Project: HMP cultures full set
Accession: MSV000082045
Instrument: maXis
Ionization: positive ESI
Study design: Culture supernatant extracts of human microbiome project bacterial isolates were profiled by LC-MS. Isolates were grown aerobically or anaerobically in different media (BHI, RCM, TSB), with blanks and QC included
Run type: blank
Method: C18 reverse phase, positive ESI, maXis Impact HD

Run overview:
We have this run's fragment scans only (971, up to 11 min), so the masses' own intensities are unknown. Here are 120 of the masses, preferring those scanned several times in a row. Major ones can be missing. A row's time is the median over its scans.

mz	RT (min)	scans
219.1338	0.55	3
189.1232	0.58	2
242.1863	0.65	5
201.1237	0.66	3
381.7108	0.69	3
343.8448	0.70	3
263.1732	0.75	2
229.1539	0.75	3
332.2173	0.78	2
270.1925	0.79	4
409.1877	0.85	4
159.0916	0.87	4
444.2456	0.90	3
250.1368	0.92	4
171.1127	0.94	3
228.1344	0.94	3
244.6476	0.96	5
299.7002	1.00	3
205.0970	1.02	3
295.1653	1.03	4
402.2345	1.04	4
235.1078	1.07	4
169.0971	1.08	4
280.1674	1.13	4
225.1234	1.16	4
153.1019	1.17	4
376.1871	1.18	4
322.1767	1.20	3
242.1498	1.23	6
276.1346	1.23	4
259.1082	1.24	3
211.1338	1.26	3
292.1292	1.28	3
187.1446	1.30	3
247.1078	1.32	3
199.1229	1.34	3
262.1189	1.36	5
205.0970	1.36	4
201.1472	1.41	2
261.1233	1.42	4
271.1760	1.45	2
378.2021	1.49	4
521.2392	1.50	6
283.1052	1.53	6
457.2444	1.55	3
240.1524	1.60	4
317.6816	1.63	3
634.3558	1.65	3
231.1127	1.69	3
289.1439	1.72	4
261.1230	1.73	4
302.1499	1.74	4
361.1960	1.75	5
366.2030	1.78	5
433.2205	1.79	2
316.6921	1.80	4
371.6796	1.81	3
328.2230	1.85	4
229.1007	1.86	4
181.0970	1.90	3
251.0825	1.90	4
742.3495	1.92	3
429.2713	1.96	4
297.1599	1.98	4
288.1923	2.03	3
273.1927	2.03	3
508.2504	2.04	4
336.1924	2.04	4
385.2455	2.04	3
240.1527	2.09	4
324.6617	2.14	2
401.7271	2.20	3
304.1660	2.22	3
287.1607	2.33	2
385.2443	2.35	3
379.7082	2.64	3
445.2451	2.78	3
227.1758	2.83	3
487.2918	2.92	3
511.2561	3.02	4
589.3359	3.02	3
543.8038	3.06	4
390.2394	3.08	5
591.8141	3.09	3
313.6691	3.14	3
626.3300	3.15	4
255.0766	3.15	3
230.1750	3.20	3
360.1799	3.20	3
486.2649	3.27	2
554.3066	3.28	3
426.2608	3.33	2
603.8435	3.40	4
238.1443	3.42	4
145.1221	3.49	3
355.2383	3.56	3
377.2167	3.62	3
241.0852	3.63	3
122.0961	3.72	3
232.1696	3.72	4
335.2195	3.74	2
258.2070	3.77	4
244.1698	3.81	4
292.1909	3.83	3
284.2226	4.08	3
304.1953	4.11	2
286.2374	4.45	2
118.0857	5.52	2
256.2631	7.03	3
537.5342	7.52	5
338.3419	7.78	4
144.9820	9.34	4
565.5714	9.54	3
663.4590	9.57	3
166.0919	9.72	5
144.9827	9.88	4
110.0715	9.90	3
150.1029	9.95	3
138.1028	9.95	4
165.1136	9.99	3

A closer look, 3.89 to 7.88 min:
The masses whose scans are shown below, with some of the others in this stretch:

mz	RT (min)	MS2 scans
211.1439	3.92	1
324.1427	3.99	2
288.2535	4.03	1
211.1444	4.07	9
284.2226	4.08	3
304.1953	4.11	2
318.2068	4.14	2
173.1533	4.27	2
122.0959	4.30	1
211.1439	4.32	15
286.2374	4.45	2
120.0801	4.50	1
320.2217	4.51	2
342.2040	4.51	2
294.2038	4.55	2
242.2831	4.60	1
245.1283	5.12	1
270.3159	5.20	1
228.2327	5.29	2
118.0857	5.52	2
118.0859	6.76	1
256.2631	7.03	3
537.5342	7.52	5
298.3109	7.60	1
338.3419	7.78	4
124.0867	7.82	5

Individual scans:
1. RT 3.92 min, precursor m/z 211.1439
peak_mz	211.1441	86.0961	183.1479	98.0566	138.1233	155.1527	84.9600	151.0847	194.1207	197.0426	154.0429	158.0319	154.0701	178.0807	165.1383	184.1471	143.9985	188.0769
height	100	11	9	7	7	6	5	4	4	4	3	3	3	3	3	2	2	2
Tentatively Cyclo(proline-leucine), CC(C)CC1NC(=O)C2CCCN2C1=O or a related isomer (C11H18N2O2, [M+H]+).

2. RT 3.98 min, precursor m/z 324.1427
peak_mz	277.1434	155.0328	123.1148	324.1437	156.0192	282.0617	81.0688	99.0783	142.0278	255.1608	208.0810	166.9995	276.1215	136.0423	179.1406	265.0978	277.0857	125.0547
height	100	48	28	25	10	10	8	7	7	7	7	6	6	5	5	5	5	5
Best ion formula, uncertain: C14H23NNaO6+. A better scan would help confirm this.

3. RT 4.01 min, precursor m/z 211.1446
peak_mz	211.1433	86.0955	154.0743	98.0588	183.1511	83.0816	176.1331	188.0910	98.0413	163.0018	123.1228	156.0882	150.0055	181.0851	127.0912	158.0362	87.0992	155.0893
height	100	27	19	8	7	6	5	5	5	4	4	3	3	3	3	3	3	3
Tentatively Cyclo(proline-leucine), CC(C)CC1NC(=O)C2CCCN2C1=O or a related isomer (C11H18N2O2, [M+H]+).

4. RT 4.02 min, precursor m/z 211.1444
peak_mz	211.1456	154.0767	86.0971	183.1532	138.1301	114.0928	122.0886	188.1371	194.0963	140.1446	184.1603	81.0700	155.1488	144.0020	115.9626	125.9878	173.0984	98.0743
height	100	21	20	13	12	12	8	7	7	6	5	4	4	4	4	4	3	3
Small ions: 86.0971 C5H12N+, 81.0700 C6H9+.

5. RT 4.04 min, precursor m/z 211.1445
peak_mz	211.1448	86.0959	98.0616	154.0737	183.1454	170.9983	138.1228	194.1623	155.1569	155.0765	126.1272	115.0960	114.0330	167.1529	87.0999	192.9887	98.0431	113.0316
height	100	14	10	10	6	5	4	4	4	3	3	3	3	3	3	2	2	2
Tentatively Cyclo(proline-leucine), CC(C)CC1NC(=O)C2CCCN2C1=O or a related isomer (C11H18N2O2, [M+H]+).

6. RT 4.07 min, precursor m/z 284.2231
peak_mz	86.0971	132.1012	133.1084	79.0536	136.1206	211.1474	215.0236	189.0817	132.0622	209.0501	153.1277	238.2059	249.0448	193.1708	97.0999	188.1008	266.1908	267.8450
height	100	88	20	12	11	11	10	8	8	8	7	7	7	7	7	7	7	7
C16H30NO3+; most likely C16H29NO3 as [M+H]+. No structure assigned. (p = 0.92). Class: Carboxylic acids and derivatives.
Peak assignments:
  79.0536 = C6H7+
  86.0971 = C5H12N+
  132.1012 = C6H14NO2+
  153.1277 = C10H17O+

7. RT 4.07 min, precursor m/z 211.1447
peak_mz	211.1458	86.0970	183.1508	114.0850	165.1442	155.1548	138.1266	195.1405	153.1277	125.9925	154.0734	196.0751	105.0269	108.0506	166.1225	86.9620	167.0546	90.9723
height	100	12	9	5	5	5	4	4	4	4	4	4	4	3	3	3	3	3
Neutral losses: CH3NO to 166.1225. Small ions: 166.1225 C10H16NO+, 155.1548 C9H19N2+, 153.1277 C10H17O+, 138.1266 C9H16N+, 86.0970 C5H12N+.

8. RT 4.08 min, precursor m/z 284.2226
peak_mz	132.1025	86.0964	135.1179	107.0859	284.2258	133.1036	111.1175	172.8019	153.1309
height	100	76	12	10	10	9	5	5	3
C16H30NO3+; most likely C16H29NO3 as [M+H]+. No structure assigned. (p = 0.78). Class: Carboxylic acids and derivatives. A better scan would help confirm this.
Peak assignments:
  86.0964 = C5H12N+
  107.0859 = C8H11+
  111.1175 = C8H15+
  132.1025 = C6H14NO2+

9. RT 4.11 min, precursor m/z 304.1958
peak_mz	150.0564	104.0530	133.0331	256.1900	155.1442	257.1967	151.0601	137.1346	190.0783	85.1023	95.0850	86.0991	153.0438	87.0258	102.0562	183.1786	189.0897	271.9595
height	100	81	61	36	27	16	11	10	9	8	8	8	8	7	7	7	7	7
Composition C15H30NO3S+; not identified further. A better scan would help confirm this.

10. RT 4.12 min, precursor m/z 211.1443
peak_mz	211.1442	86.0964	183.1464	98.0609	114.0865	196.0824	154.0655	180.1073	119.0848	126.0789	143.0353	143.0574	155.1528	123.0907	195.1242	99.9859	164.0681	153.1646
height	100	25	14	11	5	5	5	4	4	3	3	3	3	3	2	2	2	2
Composition C11H19N2O2+; not identified further.

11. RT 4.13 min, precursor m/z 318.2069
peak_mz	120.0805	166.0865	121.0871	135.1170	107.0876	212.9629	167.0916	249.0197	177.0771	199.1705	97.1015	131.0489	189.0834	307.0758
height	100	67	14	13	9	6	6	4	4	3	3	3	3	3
Composition C19H28NO3+; not identified further. (p = 1.00). Class: Carboxylic acids and derivatives.
Peak assignments:
  135.1170 = C10H15+
  166.0865 = C9H12NO2+

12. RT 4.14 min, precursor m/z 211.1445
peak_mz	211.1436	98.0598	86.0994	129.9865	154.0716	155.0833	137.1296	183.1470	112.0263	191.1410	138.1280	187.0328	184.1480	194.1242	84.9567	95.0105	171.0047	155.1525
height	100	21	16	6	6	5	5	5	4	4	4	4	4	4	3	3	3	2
Composition C11H19N2O2+; not identified further.

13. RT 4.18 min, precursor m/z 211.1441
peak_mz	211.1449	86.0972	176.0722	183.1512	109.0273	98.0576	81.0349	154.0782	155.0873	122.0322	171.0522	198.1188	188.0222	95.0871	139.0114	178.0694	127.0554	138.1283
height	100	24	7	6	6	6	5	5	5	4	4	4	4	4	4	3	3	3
C11H19N2O2+; most likely C11H18N2O2 as [M+H]+. No structure assigned.

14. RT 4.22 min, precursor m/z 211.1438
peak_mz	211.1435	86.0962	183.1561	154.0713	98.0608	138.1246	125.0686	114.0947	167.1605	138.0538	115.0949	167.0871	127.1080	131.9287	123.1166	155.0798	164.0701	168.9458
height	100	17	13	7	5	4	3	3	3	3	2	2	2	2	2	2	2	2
Best ion formula, uncertain: C11H19N2O2+.

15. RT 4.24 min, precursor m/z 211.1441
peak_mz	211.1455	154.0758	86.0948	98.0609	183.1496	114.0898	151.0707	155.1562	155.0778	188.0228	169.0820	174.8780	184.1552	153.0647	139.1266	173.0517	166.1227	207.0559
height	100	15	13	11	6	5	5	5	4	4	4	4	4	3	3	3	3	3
Neutral losses: CO to 183.1496, CH3NO to 166.1227. Small ions: 166.1227 C10H16NO+.

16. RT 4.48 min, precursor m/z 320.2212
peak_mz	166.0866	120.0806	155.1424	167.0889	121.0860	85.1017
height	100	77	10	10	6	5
[M+H]+ of Phe-C10:0 (C19H29NO3); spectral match. CCCCCCCCCC(=O)NC(Cc1ccccc1)C(=O)O No standard was run, so an isomer is possible.
Peak assignments:
  85.1017 = C6H13+
  155.1424 = C10H19O+ (*C(=O)CCCCCCCCC)
  166.0866 = C9H12NO2+ (*NC(Cc1ccccc1)C(=O)O)

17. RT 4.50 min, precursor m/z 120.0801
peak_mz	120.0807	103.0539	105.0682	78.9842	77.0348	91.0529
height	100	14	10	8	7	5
Best ion formula, uncertain: C8H10N+. A better scan would help confirm this.

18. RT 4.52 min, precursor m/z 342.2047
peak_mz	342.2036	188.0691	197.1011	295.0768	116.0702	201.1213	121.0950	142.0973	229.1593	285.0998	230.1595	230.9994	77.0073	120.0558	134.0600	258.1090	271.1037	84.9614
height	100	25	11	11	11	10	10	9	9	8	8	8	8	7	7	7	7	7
Appears at about the same time as scan 16, and together they fit one molecule, C19H29NO3, as [M+H]+ there and [M+Na]+ here. The ion is then C19H29NNaO3+.

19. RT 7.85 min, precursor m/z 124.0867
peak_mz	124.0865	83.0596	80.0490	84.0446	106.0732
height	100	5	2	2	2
Composition C6H10N3+; not identified further. (p = 0.99).
Peak assignments:
  80.0490 = C5H6N+ (loss of CH4N2)
  83.0596 = C4H7N2+ (loss of C2H3N)
  124.0865 = C6H10N3+ (precursor)

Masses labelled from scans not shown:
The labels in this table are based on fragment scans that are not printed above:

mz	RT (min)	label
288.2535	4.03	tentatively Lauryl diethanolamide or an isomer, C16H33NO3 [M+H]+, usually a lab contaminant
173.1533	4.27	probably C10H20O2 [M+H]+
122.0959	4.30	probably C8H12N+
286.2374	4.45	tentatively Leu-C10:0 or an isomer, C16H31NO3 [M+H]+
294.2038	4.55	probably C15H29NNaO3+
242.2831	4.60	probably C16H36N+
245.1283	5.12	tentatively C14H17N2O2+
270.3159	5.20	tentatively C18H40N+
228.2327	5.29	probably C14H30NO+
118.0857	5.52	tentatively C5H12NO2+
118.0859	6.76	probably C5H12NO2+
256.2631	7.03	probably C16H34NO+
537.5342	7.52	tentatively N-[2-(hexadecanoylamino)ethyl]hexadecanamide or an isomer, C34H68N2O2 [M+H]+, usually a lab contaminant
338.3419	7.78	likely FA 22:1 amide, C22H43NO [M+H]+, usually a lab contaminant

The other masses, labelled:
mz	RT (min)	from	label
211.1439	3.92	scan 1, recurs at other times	tentatively Cyclo(proline-leucine) or an isomer, C11H18N2O2 [M+H]+ (perhaps background, or a peak's tail)
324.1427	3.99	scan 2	tentatively C14H23NNaO6+
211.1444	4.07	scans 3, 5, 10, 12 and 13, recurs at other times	tentatively Cyclo(proline-leucine) or an isomer, C11H18N2O2 [M+H]+ (perhaps background, or a peak's tail)
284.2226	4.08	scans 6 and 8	probably C16H29NO3 [M+H]+
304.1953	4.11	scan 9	probably C15H30NO3S+
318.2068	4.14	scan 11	C19H28NO3+
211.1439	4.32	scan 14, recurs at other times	tentatively C11H19N2O2+ (perhaps background, or a peak's tail)
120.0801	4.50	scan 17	tentatively C8H10N+
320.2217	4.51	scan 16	putatively Phe-C10:0, C19H29NO3 [M+H]+
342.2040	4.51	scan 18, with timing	probably [M+Na]+ of the molecule that gives 320.2217 (putatively Phe-C10:0)
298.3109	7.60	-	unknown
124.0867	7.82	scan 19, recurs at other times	C6H10N3+ (perhaps background, or a peak's tail)

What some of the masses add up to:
- At 4.51 min, 2 masses probably come from one molecule, putatively Phe-C10:0 (C19H29NO3): 320.2217 [M+H]+ and 342.2040 [M+Na]+.